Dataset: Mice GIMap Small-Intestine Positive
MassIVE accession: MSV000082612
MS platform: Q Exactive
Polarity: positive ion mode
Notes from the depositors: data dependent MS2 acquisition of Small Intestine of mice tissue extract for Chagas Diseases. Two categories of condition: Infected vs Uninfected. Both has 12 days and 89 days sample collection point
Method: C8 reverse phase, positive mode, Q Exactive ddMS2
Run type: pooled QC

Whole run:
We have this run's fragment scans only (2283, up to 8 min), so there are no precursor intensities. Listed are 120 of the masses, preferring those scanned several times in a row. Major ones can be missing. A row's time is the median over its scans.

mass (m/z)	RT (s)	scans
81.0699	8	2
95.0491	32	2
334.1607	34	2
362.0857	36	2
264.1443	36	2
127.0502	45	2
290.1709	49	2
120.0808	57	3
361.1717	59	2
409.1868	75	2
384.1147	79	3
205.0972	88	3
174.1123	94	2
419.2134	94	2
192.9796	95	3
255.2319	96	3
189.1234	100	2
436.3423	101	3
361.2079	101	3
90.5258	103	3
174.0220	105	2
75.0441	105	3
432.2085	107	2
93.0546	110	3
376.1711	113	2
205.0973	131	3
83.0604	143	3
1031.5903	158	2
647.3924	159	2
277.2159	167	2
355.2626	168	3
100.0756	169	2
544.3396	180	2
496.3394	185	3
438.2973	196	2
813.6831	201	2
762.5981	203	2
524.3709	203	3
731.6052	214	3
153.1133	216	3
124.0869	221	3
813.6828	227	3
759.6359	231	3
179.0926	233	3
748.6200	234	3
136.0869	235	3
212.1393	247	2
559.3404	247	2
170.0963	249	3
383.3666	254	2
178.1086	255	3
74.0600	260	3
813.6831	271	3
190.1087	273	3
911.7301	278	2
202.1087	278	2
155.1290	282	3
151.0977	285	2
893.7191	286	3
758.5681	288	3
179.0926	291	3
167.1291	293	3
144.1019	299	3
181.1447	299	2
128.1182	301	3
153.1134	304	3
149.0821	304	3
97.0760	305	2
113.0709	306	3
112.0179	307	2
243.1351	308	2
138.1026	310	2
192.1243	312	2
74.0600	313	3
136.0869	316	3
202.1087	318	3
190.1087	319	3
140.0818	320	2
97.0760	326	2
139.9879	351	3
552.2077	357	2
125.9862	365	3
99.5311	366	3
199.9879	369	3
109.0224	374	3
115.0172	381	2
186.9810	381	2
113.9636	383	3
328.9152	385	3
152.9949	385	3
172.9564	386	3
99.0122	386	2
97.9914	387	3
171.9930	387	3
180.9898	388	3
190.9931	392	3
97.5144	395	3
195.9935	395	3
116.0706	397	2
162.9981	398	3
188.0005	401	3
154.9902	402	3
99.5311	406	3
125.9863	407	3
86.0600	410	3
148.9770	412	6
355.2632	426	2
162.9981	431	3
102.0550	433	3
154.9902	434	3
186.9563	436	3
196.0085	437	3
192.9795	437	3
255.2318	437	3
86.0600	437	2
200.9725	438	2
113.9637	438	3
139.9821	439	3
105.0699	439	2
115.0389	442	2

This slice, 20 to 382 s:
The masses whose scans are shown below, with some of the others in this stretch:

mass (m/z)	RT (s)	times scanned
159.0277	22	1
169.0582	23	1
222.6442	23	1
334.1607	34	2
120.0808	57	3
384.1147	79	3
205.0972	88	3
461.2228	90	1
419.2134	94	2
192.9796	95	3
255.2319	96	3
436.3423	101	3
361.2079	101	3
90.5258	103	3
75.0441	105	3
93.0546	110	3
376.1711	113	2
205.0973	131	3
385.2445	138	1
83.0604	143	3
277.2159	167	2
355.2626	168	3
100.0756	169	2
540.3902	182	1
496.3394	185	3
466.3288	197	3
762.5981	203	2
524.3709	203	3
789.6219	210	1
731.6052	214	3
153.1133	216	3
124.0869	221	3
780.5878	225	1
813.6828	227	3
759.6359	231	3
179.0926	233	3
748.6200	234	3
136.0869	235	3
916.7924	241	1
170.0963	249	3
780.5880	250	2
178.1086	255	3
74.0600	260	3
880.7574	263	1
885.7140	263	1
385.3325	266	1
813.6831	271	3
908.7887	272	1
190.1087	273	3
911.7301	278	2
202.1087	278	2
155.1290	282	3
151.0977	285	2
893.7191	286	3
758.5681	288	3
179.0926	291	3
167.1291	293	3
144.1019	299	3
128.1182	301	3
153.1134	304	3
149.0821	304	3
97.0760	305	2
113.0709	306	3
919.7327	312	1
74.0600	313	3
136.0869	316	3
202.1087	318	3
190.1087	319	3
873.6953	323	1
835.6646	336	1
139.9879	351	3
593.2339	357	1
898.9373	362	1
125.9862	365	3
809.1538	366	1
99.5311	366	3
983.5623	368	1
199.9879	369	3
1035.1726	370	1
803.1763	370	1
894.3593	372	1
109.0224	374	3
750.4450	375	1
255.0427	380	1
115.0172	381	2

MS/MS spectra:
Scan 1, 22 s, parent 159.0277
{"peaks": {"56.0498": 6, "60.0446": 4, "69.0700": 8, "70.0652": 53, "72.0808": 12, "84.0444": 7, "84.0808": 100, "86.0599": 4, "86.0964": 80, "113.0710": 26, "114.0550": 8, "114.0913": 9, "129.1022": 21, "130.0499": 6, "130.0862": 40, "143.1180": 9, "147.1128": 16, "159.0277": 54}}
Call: Ion formula C5H4N4NaO+; adduct and structure open. May be an in-source fragment. Much of the strong signal is not assigned to this ion.

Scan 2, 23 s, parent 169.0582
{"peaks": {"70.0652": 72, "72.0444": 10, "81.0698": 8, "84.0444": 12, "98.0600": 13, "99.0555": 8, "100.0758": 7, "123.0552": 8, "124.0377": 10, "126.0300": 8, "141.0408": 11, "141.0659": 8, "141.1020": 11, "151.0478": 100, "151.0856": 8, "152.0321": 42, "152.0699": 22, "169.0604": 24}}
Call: Tentatively Glutamine, NC(=O)CCC(N)C(=O)O (C5H10N2O3, [M+Na]+). Likely class: Carboxylic acids and derivatives.
Chance of each structure for C5H10N2O3 [M+Na]+: Glutamine, NC(=O)CCC(N)C(=O)O: 0.52; Isoglutamine, NC(=O)C(N)CCC(=O)O: 0.05; none of these: 0.43
Assigned peaks: m/z 70.0652 C4H8N+ (loss of CH2NNaO3); m/z 72.0444 C3H6NO+ (loss of C2H4NNaO2); m/z 84.0444 C4H6NO+ (loss of CH4NNaO2); m/z 98.0600 C5H8NO+ (loss of H2NNaO2); m/z 99.0555 C4H7N2O+ (loss of CH3NaO2); m/z 100.0758 C5H10NO+ (loss of NNaO2); m/z 124.0377 C4H7NNaO2+ (loss of CH3NO); m/z 151.0478 C5H8N2NaO2+ (loss of H2O); m/z 152.0321 C5H7NNaO3+ (loss of NH3)

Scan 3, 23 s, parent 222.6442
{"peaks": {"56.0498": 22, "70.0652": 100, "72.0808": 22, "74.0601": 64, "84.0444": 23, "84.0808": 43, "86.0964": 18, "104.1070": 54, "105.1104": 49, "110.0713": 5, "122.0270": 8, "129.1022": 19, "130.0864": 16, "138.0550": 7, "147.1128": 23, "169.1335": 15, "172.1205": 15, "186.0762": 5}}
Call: No confident formula. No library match.

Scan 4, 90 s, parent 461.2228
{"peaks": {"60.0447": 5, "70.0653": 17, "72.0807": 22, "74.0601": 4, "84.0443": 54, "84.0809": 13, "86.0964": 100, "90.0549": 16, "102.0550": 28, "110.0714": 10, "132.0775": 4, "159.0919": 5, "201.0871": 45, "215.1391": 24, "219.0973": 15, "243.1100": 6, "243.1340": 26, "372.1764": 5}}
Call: Ion C19H33N4O9+, likely [M+H]+ of C19H32N4O9; structure open.
Chance of each structure for C19H32N4O9 [M+H]+: CC(C)CC(N)C(=O)NC(CCC(=O)O)C(=O)NC(CCC(=O)O)C(=O)NC(C)C(=O)O (in silico): 0.15; none of these: 0.85
Assigned peaks: m/z 60.0447 C2H6NO+; m/z 70.0653 C4H8N+; m/z 72.0807 C4H10N+; m/z 74.0601 C3H8NO+; m/z 84.0443 C4H6NO+; m/z 84.0809 C5H10N+; m/z 86.0964 C5H12N+; m/z 90.0549 C3H8NO2+; m/z 102.0550 C4H8NO2+; m/z 110.0714 C5H8N3+; m/z 159.0919 C10H11N2+; m/z 201.0871 C8H13N2O4+; m/z 215.1391 C10H19N2O3+; m/z 219.0973 C8H15N2O5+; m/z 243.1340 C11H19N2O4+; m/z 372.1764 C16H26N3O7+ (loss of C3H7NO2)

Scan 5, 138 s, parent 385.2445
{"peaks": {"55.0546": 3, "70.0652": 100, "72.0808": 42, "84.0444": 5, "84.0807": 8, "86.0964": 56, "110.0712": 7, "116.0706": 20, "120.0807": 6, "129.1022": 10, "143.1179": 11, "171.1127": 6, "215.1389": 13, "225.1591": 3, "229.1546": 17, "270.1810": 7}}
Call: Ion C18H33N4O5+, likely [M+H]+ of C18H32N4O5; structure open.
Assigned peaks: m/z 70.0652 C4H8N+; m/z 72.0808 C4H10N+; m/z 84.0444 C4H6NO+; m/z 84.0807 C5H10N+; m/z 86.0964 C5H12N+; m/z 110.0712 C5H8N3+; m/z 116.0706 C5H10NO2+; m/z 120.0807 C8H10N+; m/z 129.1022 C6H13N2O+; m/z 143.1179 C7H15N2O+; m/z 171.1127 C8H15N2O2+; m/z 215.1389 C10H19N2O3+; m/z 229.1546 C11H21N2O3+; m/z 270.1810 C13H24N3O3+

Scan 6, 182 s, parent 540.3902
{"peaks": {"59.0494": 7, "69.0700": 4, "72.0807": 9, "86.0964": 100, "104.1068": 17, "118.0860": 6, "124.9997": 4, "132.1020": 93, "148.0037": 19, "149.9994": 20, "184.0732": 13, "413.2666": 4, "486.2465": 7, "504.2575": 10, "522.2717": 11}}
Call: Small ions: 132.1020 C6H14NO2+, 118.0860 C5H12NO2+, 104.1068 C5H14NO+, 86.0964 C5H12N+, 72.0807 C4H10N+, 59.0494 C3H7O+. No confident formula. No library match.

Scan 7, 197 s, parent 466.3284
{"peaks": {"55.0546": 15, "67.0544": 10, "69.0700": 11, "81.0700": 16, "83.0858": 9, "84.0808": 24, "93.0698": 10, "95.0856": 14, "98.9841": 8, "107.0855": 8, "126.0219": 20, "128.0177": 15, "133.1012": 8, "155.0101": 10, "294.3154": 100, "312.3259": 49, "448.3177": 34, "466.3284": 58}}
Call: Ion C23H49NO6P+, likely [M+H]+ of C23H48NO6P; structure open. Likely class: Glycerophospholipids.
Assigned peaks: m/z 55.0546 C4H7+; m/z 67.0544 C5H7+; m/z 69.0700 C5H9+; m/z 81.0700 C6H9+; m/z 83.0858 C6H11+; m/z 84.0808 C5H10N+; m/z 93.0698 C7H9+; m/z 95.0856 C7H11+; m/z 98.9841 H4O4P+; m/z 107.0855 C8H11+; m/z 133.1012 C10H13+; m/z 155.0101 C3H8O5P+; m/z 294.3154 C20H40N+; m/z 312.3259 C20H42NO+; m/z 448.3177 C23H47NO5P+ (loss of H2O); m/z 466.3284 precursor

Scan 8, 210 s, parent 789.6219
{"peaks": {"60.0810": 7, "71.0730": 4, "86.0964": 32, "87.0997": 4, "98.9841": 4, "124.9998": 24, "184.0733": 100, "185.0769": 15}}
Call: Tentative composition C44H87NO8P+. What was isolated is the M+1 isotope of that ion.

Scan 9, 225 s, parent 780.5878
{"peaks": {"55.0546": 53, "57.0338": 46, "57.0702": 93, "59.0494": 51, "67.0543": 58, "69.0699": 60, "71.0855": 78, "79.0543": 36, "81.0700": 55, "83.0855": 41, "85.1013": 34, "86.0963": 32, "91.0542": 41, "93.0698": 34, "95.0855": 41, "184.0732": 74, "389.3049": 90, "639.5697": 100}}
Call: Tentative composition C45H83NO7P+.
Assigned peaks: m/z 55.0546 C4H7+; m/z 57.0338 C3H5O+; m/z 57.0702 C4H9+; m/z 59.0494 C3H7O+; m/z 67.0543 C5H7+; m/z 69.0699 C5H9+; m/z 71.0855 C5H11+; m/z 79.0543 C6H7+; m/z 81.0700 C6H9+; m/z 83.0855 C6H11+; m/z 85.1013 C6H13+; m/z 86.0963 C5H12N+; m/z 91.0542 C7H7+; m/z 93.0698 C7H9+; m/z 95.0855 C7H11+; m/z 184.0732 C5H15NO4P+; m/z 389.3049 C25H41O3+; m/z 639.5697 C43H75O3+

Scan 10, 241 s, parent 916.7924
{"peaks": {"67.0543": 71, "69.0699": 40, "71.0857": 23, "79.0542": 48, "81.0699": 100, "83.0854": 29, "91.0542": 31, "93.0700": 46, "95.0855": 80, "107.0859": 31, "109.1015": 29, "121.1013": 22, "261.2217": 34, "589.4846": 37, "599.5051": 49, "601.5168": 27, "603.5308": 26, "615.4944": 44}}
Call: Tentative composition C57H106NO7+.
Assigned peaks: m/z 67.0543 C5H7+; m/z 69.0699 C5H9+; m/z 71.0857 C5H11+; m/z 79.0542 C6H7+; m/z 81.0699 C6H9+; m/z 83.0854 C6H11+; m/z 91.0542 C7H7+; m/z 93.0700 C7H9+; m/z 95.0855 C7H11+; m/z 107.0859 C8H11+; m/z 109.1015 C8H13+; m/z 121.1013 C9H13+; m/z 261.2217 C18H29O+; m/z 589.4846 C37H65O5+; m/z 599.5051 C39H67O4+; m/z 601.5168 C39H69O4+

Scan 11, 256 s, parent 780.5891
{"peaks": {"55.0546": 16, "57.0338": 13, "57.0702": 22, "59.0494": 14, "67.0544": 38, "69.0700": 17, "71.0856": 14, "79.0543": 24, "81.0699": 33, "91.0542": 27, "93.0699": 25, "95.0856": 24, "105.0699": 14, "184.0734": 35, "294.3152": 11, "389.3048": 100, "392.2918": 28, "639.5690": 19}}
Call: Ion formula C45H83NO7P+; adduct and structure open. Likely class: Glycerophospholipids.
Assigned peaks: m/z 55.0546 C4H7+; m/z 57.0338 C3H5O+; m/z 57.0702 C4H9+; m/z 59.0494 C3H7O+; m/z 67.0544 C5H7+; m/z 69.0700 C5H9+; m/z 71.0856 C5H11+; m/z 79.0543 C6H7+; m/z 81.0699 C6H9+; m/z 91.0542 C7H7+; m/z 93.0699 C7H9+; m/z 95.0856 C7H11+; m/z 105.0699 C8H9+; m/z 184.0734 C5H15NO4P+; m/z 294.3152 C20H40N+; m/z 389.3048 C25H41O3+; m/z 392.2918 C20H43NO4P+; m/z 639.5690 C43H75O3+

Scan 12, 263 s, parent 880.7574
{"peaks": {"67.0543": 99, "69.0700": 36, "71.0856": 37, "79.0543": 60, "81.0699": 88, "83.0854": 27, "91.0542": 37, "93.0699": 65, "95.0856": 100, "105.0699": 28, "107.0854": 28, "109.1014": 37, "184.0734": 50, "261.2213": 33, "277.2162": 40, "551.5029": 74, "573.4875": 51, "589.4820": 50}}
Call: Small ions: 109.1014 C8H13+, 107.0854 C8H11+, 105.0699 C8H9+, 95.0856 C7H11+, 93.0699 C7H9+, 91.0542 C7H7+, 83.0854 C6H11+, 81.0699 C6H9+, 79.0543 C6H7+, 71.0856 C5H11+, 69.0700 C5H9+, 67.0543 C5H7+. No confident formula. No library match.

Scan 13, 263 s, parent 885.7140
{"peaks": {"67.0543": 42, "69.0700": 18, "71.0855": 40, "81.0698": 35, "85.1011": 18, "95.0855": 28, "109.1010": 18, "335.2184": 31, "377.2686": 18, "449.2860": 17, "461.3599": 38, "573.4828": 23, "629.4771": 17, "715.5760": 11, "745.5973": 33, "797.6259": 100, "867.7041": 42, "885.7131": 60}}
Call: Tentative composition C50H97N2O10+. This ion alone may not settle the call.
Assigned peaks: m/z 67.0543 C5H7+; m/z 69.0700 C5H9+; m/z 71.0855 C5H11+; m/z 81.0698 C6H9+; m/z 85.1011 C6H13+; m/z 95.0855 C7H11+; m/z 109.1010 C8H13+; m/z 335.2184 C15H31N2O6+; m/z 377.2686 C23H37O4+; m/z 449.2860 C21H41N2O8+; m/z 461.3599 C24H49N2O6+; m/z 573.4828 C32H65N2O6+; m/z 797.6259 C45H85N2O9+ (loss of C5H12O); m/z 867.7041 C50H95N2O9+ (loss of H2O); m/z 885.7131 precursor

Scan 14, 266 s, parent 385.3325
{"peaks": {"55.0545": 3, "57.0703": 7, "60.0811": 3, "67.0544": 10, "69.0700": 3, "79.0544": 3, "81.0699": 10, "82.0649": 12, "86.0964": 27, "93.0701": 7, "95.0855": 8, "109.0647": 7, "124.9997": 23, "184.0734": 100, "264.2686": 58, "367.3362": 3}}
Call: Small ions: 109.0647 C7H9O+, 95.0855 C7H11+, 93.0701 C7H9+, 86.0964 C5H12N+, 82.0649 C5H8N+, 81.0699 C6H9+, 67.0544 C5H7+, 57.0703 C4H9+. No confident formula. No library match.

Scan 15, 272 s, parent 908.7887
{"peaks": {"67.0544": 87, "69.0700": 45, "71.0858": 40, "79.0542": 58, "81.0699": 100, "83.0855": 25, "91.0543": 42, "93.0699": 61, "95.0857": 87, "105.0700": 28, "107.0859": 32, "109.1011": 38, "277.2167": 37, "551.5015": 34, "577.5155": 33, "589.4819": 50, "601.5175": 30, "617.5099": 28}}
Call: Small ions: 109.1011 C8H13+, 107.0859 C8H11+, 105.0700 C8H9+, 95.0857 C7H11+, 93.0699 C7H9+, 91.0543 C7H7+, 83.0855 C6H11+, 81.0699 C6H9+, 79.0542 C6H7+, 71.0858 C5H11+, 69.0700 C5H9+, 67.0544 C5H7+. No confident formula. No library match.

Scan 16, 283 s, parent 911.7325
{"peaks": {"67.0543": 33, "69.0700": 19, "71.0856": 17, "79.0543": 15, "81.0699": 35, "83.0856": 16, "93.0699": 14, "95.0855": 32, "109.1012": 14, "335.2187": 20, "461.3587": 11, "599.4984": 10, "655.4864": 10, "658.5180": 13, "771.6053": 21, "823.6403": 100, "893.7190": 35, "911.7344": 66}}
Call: Tentative composition C55H100NaO8+.
Assigned peaks: m/z 67.0543 C5H7+; m/z 69.0700 C5H9+; m/z 71.0856 C5H11+; m/z 79.0543 C6H7+; m/z 81.0699 C6H9+; m/z 83.0856 C6H11+; m/z 93.0699 C7H9+; m/z 95.0855 C7H11+; m/z 109.1012 C8H13+; m/z 335.2187 C18H32NaO4+; m/z 461.3587 C27H50NaO4+; m/z 658.5180 C41H70O6+•; m/z 823.6403 C50H88NaO7+ (loss of C5H12O); m/z 893.7190 C55H98NaO7+ (loss of H2O); m/z 911.7344 precursor

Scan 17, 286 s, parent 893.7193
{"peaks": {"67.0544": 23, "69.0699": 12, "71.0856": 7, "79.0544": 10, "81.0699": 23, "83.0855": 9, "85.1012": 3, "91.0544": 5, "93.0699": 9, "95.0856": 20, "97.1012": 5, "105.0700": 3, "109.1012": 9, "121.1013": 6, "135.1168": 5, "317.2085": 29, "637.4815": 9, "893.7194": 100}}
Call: Tentative composition C55H98NaO7+.
Assigned peaks: m/z 67.0544 C5H7+; m/z 69.0699 C5H9+; m/z 71.0856 C5H11+; m/z 79.0544 C6H7+; m/z 81.0699 C6H9+; m/z 83.0855 C6H11+; m/z 85.1012 C6H13+; m/z 91.0544 C7H7+; m/z 93.0699 C7H9+; m/z 95.0856 C7H11+; m/z 97.1012 C7H13+; m/z 105.0700 C8H9+; m/z 109.1012 C8H13+; m/z 121.1013 C9H13+; m/z 135.1168 C10H15+; m/z 317.2085 C18H30NaO3+; m/z 637.4815 C39H66NaO5+; m/z 893.7194 precursor

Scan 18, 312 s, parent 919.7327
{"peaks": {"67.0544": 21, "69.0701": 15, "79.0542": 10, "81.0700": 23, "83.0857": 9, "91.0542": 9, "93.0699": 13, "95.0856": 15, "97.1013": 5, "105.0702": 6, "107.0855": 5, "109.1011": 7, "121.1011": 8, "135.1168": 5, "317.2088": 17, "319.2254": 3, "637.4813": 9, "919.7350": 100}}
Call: Tentative composition C57H100NaO7+.
Assigned peaks: m/z 67.0544 C5H7+; m/z 69.0701 C5H9+; m/z 79.0542 C6H7+; m/z 81.0700 C6H9+; m/z 83.0857 C6H11+; m/z 91.0542 C7H7+; m/z 93.0699 C7H9+; m/z 95.0856 C7H11+; m/z 97.1013 C7H13+; m/z 105.0702 C8H9+; m/z 107.0855 C8H11+; m/z 109.1011 C8H13+; m/z 121.1011 C9H13+; m/z 135.1168 C10H15+; m/z 317.2088 C18H30NaO3+; m/z 319.2254 C18H32NaO3+; m/z 919.7350 precursor

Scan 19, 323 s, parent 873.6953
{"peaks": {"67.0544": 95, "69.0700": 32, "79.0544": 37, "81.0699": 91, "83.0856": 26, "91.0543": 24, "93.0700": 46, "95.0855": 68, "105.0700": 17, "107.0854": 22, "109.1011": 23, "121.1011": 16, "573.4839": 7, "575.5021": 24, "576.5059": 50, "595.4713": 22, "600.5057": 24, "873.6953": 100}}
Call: Small ions: 121.1011 C9H13+, 109.1011 C8H13+, 107.0854 C8H11+, 105.0700 C8H9+, 95.0855 C7H11+, 93.0700 C7H9+, 91.0543 C7H7+, 83.0856 C6H11+, 81.0699 C6H9+, 79.0544 C6H7+, 69.0700 C5H9+, 67.0544 C5H7+. No confident formula. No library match.

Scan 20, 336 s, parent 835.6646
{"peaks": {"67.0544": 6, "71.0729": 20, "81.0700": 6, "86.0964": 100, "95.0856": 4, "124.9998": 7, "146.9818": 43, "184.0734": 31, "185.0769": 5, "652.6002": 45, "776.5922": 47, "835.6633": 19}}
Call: Ion C47H93N2NaO6P+, likely [M+Na]+ of C47H93N2O6P; structure open. Likely class: Sphingolipids.
Assigned peaks: m/z 67.0544 C5H7+; m/z 81.0700 C6H9+; m/z 86.0964 C5H12N+; m/z 146.9818 C2H5NaO4P+; m/z 776.5922 C44H84NNaO6P+ (loss of C3H9N); m/z 835.6633 precursor

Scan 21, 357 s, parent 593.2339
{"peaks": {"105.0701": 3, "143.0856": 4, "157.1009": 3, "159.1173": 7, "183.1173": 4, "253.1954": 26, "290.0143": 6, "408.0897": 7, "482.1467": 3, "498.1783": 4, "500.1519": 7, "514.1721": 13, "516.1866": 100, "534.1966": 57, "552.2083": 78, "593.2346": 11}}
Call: C29H32F2N8O2P+ fits the precursor's mass; [M+H]+ of C29H31F2N8O2P. Structure not assigned.
Assigned peaks: m/z 552.2083 C27H29F2N7O2P+ (loss of C2H3N); m/z 593.2346 precursor

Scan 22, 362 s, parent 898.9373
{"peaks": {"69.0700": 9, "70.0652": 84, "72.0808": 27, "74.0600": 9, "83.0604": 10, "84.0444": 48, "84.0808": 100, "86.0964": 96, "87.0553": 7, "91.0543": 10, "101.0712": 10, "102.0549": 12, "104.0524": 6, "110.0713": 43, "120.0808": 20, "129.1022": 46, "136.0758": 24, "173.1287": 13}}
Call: Small ions: 173.1287 C8H17N2O2+, 136.0758 C8H10NO+, 129.1022 C6H13N2O+, 120.0808 C8H10N+, 110.0713 C5H8N3+, 102.0549 C4H8NO2+, 101.0712 C4H9N2O+, 91.0543 C7H7+, 87.0553 C3H7N2O+, 86.0964 C5H12N+, 84.0808 C5H10N+, 84.0444 C4H6NO+, 83.0604 C4H7N2+, 74.0600 C3H8NO+, 72.0808 C4H10N+, 70.0652 C4H8N+, 69.0700 C5H9+. No confident formula. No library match.

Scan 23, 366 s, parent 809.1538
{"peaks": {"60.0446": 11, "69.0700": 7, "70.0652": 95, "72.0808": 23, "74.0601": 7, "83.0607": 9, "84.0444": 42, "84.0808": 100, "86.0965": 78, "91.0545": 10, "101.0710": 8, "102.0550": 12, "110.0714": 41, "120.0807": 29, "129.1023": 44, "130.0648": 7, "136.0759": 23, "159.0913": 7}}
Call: Small ions: 159.0913 C10H11N2+, 136.0759 C8H10NO+, 130.0648 C9H8N+, 129.1023 C6H13N2O+, 120.0807 C8H10N+, 110.0714 C5H8N3+, 102.0550 C4H8NO2+, 101.0710 C4H9N2O+, 91.0545 C7H7+, 86.0965 C5H12N+, 84.0808 C5H10N+, 84.0444 C4H6NO+, 83.0607 C4H7N2+, 74.0601 C3H8NO+, 72.0808 C4H10N+, 70.0652 C4H8N+, 69.0700 C5H9+, 60.0446 C2H6NO+. No confident formula. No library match.

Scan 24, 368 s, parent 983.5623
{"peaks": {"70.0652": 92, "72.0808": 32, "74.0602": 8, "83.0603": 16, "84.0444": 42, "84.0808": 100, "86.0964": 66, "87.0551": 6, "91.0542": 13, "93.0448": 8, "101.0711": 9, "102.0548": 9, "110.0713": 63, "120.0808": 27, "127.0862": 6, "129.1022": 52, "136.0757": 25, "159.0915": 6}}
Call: Small ions: 159.0915 C10H11N2+, 136.0757 C8H10NO+, 129.1022 C6H13N2O+, 127.0862 C6H11N2O+, 120.0808 C8H10N+, 110.0713 C5H8N3+, 102.0548 C4H8NO2+, 101.0711 C4H9N2O+, 93.0448 C5H5N2+, 91.0542 C7H7+, 87.0551 C3H7N2O+, 86.0964 C5H12N+, 84.0808 C5H10N+, 84.0444 C4H6NO+, 83.0603 C4H7N2+, 74.0602 C3H8NO+, 72.0808 C4H10N+, 70.0652 C4H8N+. No confident formula. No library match.

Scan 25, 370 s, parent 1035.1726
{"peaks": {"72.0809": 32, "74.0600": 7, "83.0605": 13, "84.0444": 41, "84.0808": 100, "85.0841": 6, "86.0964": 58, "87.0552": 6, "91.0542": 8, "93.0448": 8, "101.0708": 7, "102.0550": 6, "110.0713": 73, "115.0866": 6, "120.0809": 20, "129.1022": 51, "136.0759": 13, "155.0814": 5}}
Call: Small ions: 155.0814 C7H11N2O2+, 136.0759 C8H10NO+, 129.1022 C6H13N2O+, 120.0809 C8H10N+, 115.0866 C5H11N2O+, 110.0713 C5H8N3+, 102.0550 C4H8NO2+, 101.0708 C4H9N2O+, 93.0448 C5H5N2+, 91.0542 C7H7+, 87.0552 C3H7N2O+, 86.0964 C5H12N+, 84.0808 C5H10N+, 84.0444 C4H6NO+, 83.0605 C4H7N2+, 74.0600 C3H8NO+, 72.0809 C4H10N+. No confident formula. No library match.

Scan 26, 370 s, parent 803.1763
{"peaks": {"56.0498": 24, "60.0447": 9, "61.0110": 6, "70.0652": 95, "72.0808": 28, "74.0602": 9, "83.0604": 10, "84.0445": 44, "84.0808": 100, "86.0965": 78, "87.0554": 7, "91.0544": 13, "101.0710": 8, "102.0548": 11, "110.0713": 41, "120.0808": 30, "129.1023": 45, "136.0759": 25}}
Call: Small ions: 136.0759 C8H10NO+, 129.1023 C6H13N2O+, 120.0808 C8H10N+, 110.0713 C5H8N3+, 102.0548 C4H8NO2+, 101.0710 C4H9N2O+, 91.0544 C7H7+, 87.0554 C3H7N2O+, 86.0965 C5H12N+, 84.0808 C5H10N+, 84.0445 C4H6NO+, 83.0604 C4H7N2+, 74.0602 C3H8NO+, 72.0808 C4H10N+, 70.0652 C4H8N+, 60.0447 C2H6NO+, 56.0498 C3H6N+. No confident formula. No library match.

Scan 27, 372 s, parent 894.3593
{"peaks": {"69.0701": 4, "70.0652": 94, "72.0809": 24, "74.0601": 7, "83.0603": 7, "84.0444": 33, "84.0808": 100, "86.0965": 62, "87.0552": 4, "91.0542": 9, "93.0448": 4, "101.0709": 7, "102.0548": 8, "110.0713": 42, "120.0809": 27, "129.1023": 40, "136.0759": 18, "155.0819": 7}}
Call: Small ions: 155.0819 C7H11N2O2+, 136.0759 C8H10NO+, 129.1023 C6H13N2O+, 120.0809 C8H10N+, 110.0713 C5H8N3+, 102.0548 C4H8NO2+, 101.0709 C4H9N2O+, 91.0542 C7H7+, 86.0965 C5H12N+, 84.0808 C5H10N+, 84.0444 C4H6NO+, 83.0603 C4H7N2+, 74.0601 C3H8NO+, 72.0809 C4H10N+, 70.0652 C4H8N+. No confident formula. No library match.

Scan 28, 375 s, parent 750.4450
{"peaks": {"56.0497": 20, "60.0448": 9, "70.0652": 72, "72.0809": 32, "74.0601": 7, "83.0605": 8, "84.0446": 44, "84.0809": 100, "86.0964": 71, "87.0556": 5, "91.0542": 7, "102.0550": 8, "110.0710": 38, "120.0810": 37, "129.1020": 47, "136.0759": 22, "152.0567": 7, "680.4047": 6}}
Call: Small ions: 136.0759 C8H10NO+, 129.1020 C6H13N2O+, 120.0810 C8H10N+, 110.0710 C5H8N3+, 102.0550 C4H8NO2+, 91.0542 C7H7+, 87.0556 C3H7N2O+, 86.0964 C5H12N+, 84.0809 C5H10N+, 84.0446 C4H6NO+, 83.0605 C4H7N2+, 74.0601 C3H8NO+, 72.0809 C4H10N+, 70.0652 C4H8N+, 60.0448 C2H6NO+, 56.0497 C3H6N+. No confident formula. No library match.

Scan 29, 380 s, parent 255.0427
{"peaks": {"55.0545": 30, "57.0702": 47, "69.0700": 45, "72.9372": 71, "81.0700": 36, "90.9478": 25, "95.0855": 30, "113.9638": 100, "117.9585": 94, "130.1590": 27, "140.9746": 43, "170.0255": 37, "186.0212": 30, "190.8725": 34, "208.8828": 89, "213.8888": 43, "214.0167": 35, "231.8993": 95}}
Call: Small ions: 95.0855 C7H11+, 81.0700 C6H9+, 69.0700 C5H9+, 57.0702 C4H9+, 55.0545 C4H7+. No confident formula. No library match.

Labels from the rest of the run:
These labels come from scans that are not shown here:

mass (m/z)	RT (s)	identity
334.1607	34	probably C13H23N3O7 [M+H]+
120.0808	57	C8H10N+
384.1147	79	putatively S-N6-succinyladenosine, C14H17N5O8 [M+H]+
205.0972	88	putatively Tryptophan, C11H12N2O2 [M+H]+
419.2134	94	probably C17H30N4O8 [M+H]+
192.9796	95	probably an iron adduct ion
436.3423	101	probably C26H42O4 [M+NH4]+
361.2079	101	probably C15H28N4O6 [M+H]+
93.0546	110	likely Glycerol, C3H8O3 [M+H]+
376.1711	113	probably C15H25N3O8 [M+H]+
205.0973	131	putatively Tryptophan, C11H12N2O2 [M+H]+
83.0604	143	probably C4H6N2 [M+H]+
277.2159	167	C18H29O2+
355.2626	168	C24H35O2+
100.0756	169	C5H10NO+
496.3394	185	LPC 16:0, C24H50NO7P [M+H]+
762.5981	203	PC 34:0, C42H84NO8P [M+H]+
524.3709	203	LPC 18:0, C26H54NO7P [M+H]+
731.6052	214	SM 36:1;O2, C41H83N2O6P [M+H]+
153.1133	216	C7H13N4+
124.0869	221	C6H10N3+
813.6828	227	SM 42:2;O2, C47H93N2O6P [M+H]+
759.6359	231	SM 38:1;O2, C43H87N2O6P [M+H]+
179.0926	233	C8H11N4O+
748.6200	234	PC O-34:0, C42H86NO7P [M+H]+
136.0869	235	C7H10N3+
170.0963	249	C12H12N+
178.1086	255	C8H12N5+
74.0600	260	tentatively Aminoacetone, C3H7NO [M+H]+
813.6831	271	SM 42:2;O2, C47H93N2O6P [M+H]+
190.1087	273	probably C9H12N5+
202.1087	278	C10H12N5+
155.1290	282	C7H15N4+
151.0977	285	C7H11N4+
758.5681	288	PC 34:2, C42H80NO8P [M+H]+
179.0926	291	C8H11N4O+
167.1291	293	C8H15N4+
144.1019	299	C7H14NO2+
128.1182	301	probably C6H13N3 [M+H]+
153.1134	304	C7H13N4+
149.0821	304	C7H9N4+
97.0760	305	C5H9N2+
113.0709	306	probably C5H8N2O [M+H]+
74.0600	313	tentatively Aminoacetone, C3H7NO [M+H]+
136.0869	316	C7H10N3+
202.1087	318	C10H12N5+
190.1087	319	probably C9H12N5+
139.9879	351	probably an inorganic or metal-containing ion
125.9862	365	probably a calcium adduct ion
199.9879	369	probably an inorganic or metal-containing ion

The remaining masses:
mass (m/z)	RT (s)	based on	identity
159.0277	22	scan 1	probably C5H4N4NaO+ (the spectrum may be mixed)
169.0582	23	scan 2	tentatively Glutamine, C5H10N2O3 [M+Na]+
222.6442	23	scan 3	unknown
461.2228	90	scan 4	probably C19H32N4O9 [M+H]+
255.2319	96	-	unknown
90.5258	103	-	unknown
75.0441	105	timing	probably [M+H-H2O]+ of the molecule that gives 93.0546 (likely Glycerol)
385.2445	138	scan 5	probably C18H32N4O5 [M+H]+
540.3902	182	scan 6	unknown
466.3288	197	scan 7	probably C23H48NO6P [M+H]+
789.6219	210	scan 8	perhaps an isotope peak of C44H87NO8P+
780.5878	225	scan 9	tentatively C45H83NO7P+
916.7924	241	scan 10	tentatively C57H106NO7+
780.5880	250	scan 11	C45H83NO7P+
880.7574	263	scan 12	unknown
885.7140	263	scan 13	tentatively C50H97N2O10+
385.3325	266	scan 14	unknown
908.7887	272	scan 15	unknown
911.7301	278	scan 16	tentatively C55H100NaO8+
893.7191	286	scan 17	tentatively C55H98NaO7+
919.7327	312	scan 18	tentatively C57H100NaO7+
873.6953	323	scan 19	unknown
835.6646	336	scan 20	probably C47H93N2O6P [M+Na]+
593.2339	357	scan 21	probably C29H31F2N8O2P [M+H]+
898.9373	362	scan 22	unknown
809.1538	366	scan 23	unknown
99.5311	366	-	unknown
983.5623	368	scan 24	unknown
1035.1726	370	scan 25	unknown
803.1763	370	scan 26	unknown
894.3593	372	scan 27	unknown
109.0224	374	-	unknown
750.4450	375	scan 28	unknown
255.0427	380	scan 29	unknown
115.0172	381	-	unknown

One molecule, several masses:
- At 110 s, 2 masses probably come from one molecule, likely Glycerol (C3H8O3): 93.0546 [M+H]+ and 75.0441 [M+H-H2O]+.